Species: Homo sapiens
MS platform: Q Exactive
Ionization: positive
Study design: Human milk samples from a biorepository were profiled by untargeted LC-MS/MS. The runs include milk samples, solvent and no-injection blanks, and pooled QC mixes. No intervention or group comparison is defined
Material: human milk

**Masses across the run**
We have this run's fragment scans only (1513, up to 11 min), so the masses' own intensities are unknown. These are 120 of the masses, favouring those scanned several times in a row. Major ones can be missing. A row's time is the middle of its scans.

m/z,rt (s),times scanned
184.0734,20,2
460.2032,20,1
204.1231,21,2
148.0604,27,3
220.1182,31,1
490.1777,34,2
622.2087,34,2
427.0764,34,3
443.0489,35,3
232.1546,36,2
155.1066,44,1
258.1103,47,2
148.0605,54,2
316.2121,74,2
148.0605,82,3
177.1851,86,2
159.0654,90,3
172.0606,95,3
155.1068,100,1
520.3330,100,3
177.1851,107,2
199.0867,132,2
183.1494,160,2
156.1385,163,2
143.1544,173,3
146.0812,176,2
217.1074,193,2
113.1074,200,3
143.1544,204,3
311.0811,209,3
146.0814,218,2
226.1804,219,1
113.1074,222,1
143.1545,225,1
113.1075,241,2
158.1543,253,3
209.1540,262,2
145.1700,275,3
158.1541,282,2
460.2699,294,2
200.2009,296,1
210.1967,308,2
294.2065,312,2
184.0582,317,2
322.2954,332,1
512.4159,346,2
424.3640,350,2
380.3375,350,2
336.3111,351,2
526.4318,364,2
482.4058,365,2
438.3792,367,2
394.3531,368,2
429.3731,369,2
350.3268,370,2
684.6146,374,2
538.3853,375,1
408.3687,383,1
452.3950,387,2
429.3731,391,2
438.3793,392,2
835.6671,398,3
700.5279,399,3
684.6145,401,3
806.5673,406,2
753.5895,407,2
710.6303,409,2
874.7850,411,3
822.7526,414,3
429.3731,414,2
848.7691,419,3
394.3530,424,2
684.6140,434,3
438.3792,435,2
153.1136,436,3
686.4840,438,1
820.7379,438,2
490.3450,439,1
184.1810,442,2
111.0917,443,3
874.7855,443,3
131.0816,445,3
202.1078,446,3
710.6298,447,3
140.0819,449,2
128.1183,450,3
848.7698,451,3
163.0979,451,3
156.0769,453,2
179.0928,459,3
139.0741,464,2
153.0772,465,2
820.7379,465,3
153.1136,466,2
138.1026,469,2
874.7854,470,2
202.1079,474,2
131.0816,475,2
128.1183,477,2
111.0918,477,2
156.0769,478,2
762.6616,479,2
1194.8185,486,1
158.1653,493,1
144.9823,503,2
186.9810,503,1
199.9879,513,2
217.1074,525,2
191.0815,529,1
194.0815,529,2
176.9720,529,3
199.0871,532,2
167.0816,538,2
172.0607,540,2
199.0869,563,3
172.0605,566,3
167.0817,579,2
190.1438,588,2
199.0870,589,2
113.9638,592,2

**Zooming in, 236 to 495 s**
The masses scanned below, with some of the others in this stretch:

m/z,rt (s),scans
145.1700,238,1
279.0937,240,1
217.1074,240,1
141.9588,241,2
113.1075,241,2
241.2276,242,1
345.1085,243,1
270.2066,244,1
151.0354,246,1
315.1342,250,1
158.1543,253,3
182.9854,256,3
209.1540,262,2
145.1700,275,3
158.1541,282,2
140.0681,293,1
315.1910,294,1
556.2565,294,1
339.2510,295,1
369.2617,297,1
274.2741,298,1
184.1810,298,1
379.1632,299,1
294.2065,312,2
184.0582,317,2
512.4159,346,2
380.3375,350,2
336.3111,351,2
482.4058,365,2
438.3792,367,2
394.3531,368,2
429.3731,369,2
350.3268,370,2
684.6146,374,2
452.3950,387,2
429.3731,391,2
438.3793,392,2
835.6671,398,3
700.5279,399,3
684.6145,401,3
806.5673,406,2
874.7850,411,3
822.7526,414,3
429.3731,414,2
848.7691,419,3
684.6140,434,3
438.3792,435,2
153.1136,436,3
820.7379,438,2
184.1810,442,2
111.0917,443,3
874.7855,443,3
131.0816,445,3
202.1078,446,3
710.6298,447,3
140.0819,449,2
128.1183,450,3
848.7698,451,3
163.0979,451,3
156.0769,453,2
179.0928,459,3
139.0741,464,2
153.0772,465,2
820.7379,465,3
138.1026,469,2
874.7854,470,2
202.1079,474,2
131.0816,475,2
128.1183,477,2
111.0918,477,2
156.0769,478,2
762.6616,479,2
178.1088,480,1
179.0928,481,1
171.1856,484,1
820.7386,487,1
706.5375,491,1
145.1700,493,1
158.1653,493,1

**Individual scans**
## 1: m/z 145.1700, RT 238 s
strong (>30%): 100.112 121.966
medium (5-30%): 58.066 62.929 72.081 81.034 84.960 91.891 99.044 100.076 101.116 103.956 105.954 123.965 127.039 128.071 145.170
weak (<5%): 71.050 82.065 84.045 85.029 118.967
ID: Likely formula C8H20N2 ([M+H]+, ion C8H21N2+). Some main peaks are unassigned, so the spectrum may be mixed.

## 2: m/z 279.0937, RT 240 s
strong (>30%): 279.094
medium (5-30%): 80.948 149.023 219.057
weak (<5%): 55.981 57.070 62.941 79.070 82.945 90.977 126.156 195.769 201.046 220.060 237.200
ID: Tentative composition C18H16OP+.

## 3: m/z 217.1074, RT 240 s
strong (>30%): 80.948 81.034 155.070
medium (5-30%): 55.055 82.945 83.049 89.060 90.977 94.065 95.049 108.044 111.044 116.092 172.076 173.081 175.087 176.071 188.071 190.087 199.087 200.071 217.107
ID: Tentative composition C10H17O5+. The call may need more than this one scan. Some main peaks are unassigned, so the spectrum may be mixed.

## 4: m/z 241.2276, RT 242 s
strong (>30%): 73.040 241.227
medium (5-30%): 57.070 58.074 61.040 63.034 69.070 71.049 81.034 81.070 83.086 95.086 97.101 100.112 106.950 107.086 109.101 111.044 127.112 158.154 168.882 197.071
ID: Likely formula C14H28N2O ([M+H]+, ion C14H29N2O+). Estimated probability 0.83.
Peak assignments:
241.227: C14H29N2O+ (precursor)
158.154: C9H20NO+ (loss of C5H9N)
127.112: C8H15O+
109.101: C8H13+
107.086: C8H11+
100.112: C6H14N+
97.101: C7H13+
95.086: C7H11+
83.086: C6H11+
81.070: C6H9+
81.034: C5H5O+
73.040: C2H5N2O+
71.049: C4H7O+
69.070: C5H9+
57.070: C4H9+

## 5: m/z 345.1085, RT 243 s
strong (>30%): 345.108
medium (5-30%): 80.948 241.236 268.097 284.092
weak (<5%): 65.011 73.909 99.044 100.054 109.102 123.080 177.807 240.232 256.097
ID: Tentatively Dehydronifedipine, COC(=O)c1c(C)nc(C)c(C(=O)OC)c1-c1ccccc1[N+](=O)[O-] (C17H16N2O6, [M+H]+). Estimated probability 0.55.
Peak assignments:
345.108: C17H17N2O6+ (precursor)
284.092: C16H14NO4+ (loss of CH3NO2)
268.097: C16H14NO3+ (loss of CH3NO3)
256.097: C15H14NO3+ (loss of C2H3NO3)
123.080: C8H11O+
99.044: C5H7O2+
Structure candidates for C17H16N2O6 [M+H]+, most likely first:
Dehydronifedipine, COC(=O)c1c(C)nc(C)c(C(=O)OC)c1-c1ccccc1[N+](=O)[O-]: 0.55
none of these: 0.45

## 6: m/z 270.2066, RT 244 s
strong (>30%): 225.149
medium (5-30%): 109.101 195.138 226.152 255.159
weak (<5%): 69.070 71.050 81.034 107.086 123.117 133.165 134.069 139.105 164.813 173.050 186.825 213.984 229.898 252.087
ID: Tentative composition C15H28NO3+. Estimated probability 0.83.
Peak assignments:
225.149: C13H21O3+ (loss of C2H7N)
195.138: C12H19O2+ (loss of C3H9NO)
109.101: C8H13+

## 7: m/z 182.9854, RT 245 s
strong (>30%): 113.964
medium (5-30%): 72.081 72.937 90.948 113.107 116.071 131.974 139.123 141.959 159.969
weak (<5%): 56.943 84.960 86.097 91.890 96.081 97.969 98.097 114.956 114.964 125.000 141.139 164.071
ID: Reads as inorganic or metal-containing ion. Estimated probability 0.80.

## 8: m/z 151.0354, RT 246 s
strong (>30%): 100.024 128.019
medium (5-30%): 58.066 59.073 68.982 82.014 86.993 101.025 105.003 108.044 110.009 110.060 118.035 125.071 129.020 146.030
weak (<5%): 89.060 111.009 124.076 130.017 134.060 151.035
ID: Likely magnesium adduct ion: MgC5H7N2O2+. This scan alone may not settle the call. Estimated probability 0.77.

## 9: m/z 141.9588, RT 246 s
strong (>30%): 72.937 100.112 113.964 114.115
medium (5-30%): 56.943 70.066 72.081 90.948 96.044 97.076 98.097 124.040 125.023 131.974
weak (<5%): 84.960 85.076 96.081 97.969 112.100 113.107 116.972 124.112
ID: Reads as inorganic or metal-containing ion. Estimated probability 0.80.

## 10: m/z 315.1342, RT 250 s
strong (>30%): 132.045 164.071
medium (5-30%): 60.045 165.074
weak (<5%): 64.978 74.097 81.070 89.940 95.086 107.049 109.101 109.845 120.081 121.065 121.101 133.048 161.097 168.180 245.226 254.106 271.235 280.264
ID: Likely COC(=O)Nc1ccc(Cc2ccc(NC(=O)OC)cc2)cc1 (C17H18N2O4, [M+H]+). Estimated probability 0.74. Likely class: Benzene and substituted derivatives.
Peak assignments:
164.071: C9H10NO2+ (*Cc1ccc(NC(=O)OC)cc1)
132.045: C8H6NO+
107.049: C7H7O+
60.045: C2H6NO+
Structure candidates for C17H18N2O4 [M+H]+, most likely first:
COC(=O)Nc1ccc(Cc2ccc(NC(=O)OC)cc2)cc1: 0.74
none of these: 0.26

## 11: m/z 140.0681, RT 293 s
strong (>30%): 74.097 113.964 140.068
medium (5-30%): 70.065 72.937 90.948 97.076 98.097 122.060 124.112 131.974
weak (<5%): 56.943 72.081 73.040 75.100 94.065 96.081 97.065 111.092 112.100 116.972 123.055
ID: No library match. No formula scored well. Fragments with one fitting formula: 72.081 C4H10N+, 70.065 C4H8N+. Often a marker: 70.065 (proline immonium); isomers are possible.

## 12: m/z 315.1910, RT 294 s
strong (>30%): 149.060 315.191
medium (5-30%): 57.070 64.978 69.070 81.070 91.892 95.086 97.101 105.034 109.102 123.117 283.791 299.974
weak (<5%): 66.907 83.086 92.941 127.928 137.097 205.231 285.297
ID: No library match. No formula scored well. Fragments with one fitting formula: 137.097 C9H13O+, 123.117 C9H15+, 109.102 C8H13+, 97.101 C7H13+, 95.086 C7H11+, 83.086 C6H11+, 81.070 C6H9+, 69.070 C5H9+.

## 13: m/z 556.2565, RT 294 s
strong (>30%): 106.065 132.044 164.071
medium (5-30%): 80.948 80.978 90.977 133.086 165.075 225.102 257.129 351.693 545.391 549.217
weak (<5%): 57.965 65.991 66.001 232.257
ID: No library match. No formula scored well. Fragments with one fitting formula: 133.086 C6H13O3+, 106.065 C7H8N+.

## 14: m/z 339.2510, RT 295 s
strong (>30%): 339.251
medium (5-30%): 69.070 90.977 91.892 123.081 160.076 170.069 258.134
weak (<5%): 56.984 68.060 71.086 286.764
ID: Composition C18H36NaO4+; not identified further. This ion alone may not settle the call.

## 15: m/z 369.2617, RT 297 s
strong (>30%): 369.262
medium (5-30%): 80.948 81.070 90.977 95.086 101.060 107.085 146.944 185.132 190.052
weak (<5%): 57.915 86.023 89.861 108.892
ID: Tentative composition C19H38NaO5+. This ion alone may not settle the call.

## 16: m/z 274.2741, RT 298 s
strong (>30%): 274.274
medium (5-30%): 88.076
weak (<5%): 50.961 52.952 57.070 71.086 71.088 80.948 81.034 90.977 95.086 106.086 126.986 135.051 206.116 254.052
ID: Composition C16H36NO2+; not identified further.

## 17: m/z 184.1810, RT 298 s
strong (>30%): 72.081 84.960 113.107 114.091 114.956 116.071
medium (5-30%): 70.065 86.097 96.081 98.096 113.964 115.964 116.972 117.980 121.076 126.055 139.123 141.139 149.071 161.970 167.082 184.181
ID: Tentative composition C10H22N3+.

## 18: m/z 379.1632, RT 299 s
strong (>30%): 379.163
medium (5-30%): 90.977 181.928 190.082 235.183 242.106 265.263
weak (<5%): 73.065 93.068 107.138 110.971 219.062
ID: Tentative composition C20H24N2NaO4+. This scan alone may not settle the call.

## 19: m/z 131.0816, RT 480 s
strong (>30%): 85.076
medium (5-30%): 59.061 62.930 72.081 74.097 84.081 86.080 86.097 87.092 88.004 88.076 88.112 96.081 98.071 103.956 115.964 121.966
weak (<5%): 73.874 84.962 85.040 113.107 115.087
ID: Likely formula C5H10N2O2 ([M+H]+, ion C5H11N2O2+). Estimated probability 0.96. Likely class: Carboxylic acids and derivatives.
Peak assignments:
88.076: C4H10NO+ (loss of HNCO)
87.092: C4H11N2+ (loss of CO2)
85.076: C4H9N2+ (loss of CH2O2)
85.040: C3H5N2O+ (loss of C2H6O)
72.081: C4H10N+ (loss of CHNO2)
59.061: C2H7N2+ (loss of C3H4O2)
Structure candidates for C5H10N2O2 [M+H]+, most likely first:
5-methylpyrazolidine-3-carboxylic acid, CC1CC(C(=O)O)NN1: 0.40
O=C(O)C1CCCNN1: 0.12
2-(ethyldiazenyl)propanoic acid, CCN=NC(C)C(=O)O: 0.08
piperazine-2-carboxylic acid, O=C(O)C1CNCCN1: 0.06
1-amino-l-proline, NN1CCCC1C(=O)O: 0.05
none of these: 0.29

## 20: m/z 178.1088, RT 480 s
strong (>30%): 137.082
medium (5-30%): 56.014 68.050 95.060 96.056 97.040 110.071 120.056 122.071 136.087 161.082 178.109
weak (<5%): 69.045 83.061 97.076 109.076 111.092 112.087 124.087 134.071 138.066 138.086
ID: Composition C8H12N5+; not identified further. Estimated probability 1.00.
Peak assignments:
178.109: C8H12N5+ (precursor)
161.082: C8H9N4+ (loss of NH3)
137.082: C6H9N4+ (loss of C2H3N)
136.087: C7H10N3+ (loss of CH2N2)
124.087: C6H10N3+ (loss of C2H2N2)
122.071: C6H8N3+ (loss of C2H4N2)
120.056: C6H6N3+ (loss of C2H6N2)
110.071: C5H8N3+ (loss of C3H4N2)
97.076: C5H9N2+ (loss of C3H3N3)
96.056: C4H6N3+ (loss of C4H6N2)
95.060: C5H7N2+ (loss of C3H5N3)
68.050: C4H6N+

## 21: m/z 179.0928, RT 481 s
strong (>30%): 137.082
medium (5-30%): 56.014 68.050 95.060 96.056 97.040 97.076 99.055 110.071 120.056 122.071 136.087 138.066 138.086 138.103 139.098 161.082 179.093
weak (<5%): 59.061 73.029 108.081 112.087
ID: Composition C8H11N4O+; not identified further. Estimated probability 0.96.
Peak assignments:
179.093: C8H11N4O+ (precursor)
161.082: C8H9N4+ (loss of H2O)
138.066: C6H8N3O+ (loss of C2H3N)
137.082: C6H9N4+ (loss of C2H2O)
136.087: C7H10N3+ (loss of HNCO)
122.071: C6H8N3+ (loss of C2H3NO)
120.056: C6H6N3+ (loss of C2H5NO)
112.087: C5H10N3+ (loss of C3HNO)
110.071: C5H8N3+ (loss of C3H3NO)
108.081: C7H10N+ (loss of CHN3O)
99.055: C4H7N2O+ (loss of C4H4N2)
97.076: C5H9N2+ (loss of C3H2N2O)
97.040: C4H5N2O+ (loss of C4H6N2)
96.056: C4H6N3+ (loss of C4H5NO)
95.060: C5H7N2+ (loss of C3H4N2O)
68.050: C4H6N+
59.061: C2H7N2+
56.014: C2H2NO+

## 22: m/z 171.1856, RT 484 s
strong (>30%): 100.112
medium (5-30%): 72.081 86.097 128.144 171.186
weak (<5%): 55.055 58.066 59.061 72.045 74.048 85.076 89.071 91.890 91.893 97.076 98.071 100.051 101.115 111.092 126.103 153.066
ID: Composition C10H23N2+; not identified further. Estimated probability 1.00.
Peak assignments:
171.186: C10H23N2+ (precursor)
128.144: C8H18N+ (loss of C2H5N)
100.112: C6H14N+ (loss of C4H9N)
86.097: C5H12N+ (loss of C5H11N)
72.081: C4H10N+ (loss of C6H13N)

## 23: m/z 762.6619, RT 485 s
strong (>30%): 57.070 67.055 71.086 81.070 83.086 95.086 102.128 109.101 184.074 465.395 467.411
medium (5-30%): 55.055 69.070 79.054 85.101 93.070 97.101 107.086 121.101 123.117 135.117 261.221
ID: The ion is best explained as C47H88NO6+.
Peak assignments:
467.411: C29H55O4+
465.395: C29H53O4+
261.221: C18H29O+
135.117: C10H15+
123.117: C9H15+
121.101: C9H13+
109.101: C8H13+
107.086: C8H11+
102.128: C6H16N+
97.101: C7H13+
95.086: C7H11+
93.070: C7H9+
85.101: C6H13+
83.086: C6H11+
81.070: C6H9+
79.054: C6H7+
71.086: C5H11+
69.070: C5H9+
67.055: C5H7+
57.070: C4H9+
55.055: C4H7+

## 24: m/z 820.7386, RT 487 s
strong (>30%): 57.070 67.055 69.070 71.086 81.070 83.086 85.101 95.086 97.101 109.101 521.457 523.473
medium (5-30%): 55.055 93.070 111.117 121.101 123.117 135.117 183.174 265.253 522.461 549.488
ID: triacylglycerol; TG 48:2; C51H94O6; [M+NH4]+. Only the total of carbons and double bonds is known.
Peak assignments:
549.488: C35H65O4+
523.473: C33H63O4+
521.457: C33H61O4+
265.253: C18H33O+
183.174: C12H23O+
135.117: C10H15+
123.117: C9H15+
121.101: C9H13+
111.117: C8H15+
109.101: C8H13+
97.101: C7H13+
95.086: C7H11+
93.070: C7H9+
85.101: C6H13+
83.086: C6H11+
81.070: C6H9+
71.086: C5H11+
69.070: C5H9+
67.055: C5H7+
57.070: C4H9+
55.055: C4H7+

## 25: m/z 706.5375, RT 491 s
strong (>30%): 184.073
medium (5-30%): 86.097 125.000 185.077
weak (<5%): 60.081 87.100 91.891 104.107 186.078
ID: PC 30:0, C38H76NO8P, [M+H]+; phosphatidylcholine by its class-specific fragments.
Peak assignments:
184.073: C5H15NO4P+
125.000: C2H6O4P+
86.097: C5H12N+

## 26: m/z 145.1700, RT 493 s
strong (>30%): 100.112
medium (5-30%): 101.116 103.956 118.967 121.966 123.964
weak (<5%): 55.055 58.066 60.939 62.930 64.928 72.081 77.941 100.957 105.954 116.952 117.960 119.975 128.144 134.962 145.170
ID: Likely formula C8H20N2 ([M+H]+, ion C8H21N2+). Estimated probability 0.97.
Peak assignments:
145.170: C8H21N2+ (precursor)
100.112: C6H14N+ (loss of C2H7N)
72.081: C4H10N+ (loss of C4H11N)

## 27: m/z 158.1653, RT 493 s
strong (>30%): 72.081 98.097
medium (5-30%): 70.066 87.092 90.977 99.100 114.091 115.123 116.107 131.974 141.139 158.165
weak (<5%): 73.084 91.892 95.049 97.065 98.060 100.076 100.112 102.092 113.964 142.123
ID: Likely formula C8H19N3 ([M+H]+, ion C8H20N3+). Estimated probability 0.94.
Peak assignments:
158.165: C8H20N3+ (precursor)
141.139: C8H17N2+ (loss of NH3)
115.123: C6H15N2+ (loss of C2H5N)
98.097: C6H12N+ (loss of C2H8N2)
87.092: C4H11N2+ (loss of C4H9N)
72.081: C4H10N+ (loss of C4H10N2)
70.066: C4H8N+ (loss of C4H12N2)
Structure candidates for C8H19N3 [M+H]+, most likely first:
1,4,7-Triazacycloundecane, C1CCNCCNCCNC1: 0.50
1,4,8-triazacycloundecane, C1CNCCCNCCNC1: 0.05
none of these: 0.45

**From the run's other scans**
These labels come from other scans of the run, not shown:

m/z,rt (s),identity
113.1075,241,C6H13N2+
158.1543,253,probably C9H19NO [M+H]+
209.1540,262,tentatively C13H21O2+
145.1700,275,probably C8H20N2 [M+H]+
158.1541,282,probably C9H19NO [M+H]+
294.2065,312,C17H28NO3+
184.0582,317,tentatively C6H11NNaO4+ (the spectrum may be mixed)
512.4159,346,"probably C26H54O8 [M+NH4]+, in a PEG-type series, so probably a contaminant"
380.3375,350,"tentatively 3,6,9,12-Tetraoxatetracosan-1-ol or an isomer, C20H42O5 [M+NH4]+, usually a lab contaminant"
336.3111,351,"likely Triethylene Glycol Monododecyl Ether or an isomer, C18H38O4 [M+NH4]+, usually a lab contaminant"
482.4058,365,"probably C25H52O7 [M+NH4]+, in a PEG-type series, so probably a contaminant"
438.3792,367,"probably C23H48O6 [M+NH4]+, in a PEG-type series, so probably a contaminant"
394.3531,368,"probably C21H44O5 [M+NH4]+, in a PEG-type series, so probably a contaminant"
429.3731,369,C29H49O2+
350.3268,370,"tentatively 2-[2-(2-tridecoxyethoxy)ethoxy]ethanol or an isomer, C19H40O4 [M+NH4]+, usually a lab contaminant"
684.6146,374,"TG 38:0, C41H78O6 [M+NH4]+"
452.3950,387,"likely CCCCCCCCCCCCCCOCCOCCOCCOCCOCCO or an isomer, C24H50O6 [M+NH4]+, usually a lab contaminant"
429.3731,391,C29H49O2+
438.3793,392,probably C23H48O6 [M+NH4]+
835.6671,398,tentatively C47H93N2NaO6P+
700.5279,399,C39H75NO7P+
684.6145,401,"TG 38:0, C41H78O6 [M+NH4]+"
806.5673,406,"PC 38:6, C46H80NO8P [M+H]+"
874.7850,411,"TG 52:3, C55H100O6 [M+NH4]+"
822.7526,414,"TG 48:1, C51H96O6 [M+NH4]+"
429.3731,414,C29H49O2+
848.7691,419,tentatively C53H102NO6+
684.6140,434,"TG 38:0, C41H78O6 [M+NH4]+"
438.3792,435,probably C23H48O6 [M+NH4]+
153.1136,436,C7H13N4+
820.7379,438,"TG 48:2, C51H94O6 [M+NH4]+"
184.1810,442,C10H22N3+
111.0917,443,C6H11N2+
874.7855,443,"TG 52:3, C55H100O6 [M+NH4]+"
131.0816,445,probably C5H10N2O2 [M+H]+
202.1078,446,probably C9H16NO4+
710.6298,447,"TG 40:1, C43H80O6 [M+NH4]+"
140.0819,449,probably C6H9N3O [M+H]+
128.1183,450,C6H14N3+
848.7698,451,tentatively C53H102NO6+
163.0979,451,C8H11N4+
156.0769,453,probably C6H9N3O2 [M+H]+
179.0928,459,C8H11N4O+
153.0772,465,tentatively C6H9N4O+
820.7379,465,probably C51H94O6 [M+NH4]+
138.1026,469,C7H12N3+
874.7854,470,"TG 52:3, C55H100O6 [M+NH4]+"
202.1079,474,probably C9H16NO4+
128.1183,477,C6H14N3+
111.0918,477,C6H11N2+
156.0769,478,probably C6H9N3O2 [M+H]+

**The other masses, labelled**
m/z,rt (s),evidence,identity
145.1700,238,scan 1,probably C8H20N2 [M+H]+ (the spectrum may be mixed)
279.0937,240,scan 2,tentatively C18H16OP+
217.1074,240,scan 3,tentatively C10H17O5+ (the spectrum may be mixed)
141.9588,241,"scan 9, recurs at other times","probably an inorganic or metal-containing ion (perhaps background, or a peak's tail)"
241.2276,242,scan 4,probably C14H28N2O [M+H]+
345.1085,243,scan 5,"tentatively Dehydronifedipine, C17H16N2O6 [M+H]+"
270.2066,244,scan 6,tentatively C15H28NO3+
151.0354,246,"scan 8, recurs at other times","probably a magnesium adduct ion (perhaps background, or a peak's tail)"
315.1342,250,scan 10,"likely COC(=O)Nc1ccc(Cc2ccc(NC(=O)OC)cc2)cc1, C17H18N2O4 [M+H]+, usually a lab contaminant"
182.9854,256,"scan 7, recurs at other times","probably an inorganic or metal-containing ion (perhaps background, or a peak's tail)"
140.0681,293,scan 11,no label
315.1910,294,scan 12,no label
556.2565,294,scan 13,no label
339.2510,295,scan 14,probably C18H36NaO4+
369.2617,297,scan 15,tentatively C19H38NaO5+
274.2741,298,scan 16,probably C16H36NO2+
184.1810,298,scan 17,tentatively C10H22N3+
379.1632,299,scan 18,tentatively C20H24N2NaO4+
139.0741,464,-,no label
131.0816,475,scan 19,probably C5H10N2O2 [M+H]+
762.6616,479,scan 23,C47H88NO6+
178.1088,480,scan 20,C8H12N5+
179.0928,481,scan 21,C8H11N4O+
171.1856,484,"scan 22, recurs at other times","C10H23N2+ (perhaps background, or a peak's tail)"
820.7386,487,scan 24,"TG 48:2, C51H94O6 [M+NH4]+"
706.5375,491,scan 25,"PC 30:0, C38H76NO8P [M+H]+"
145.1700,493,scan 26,probably C8H20N2 [M+H]+
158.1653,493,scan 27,probably C8H19N3 [M+H]+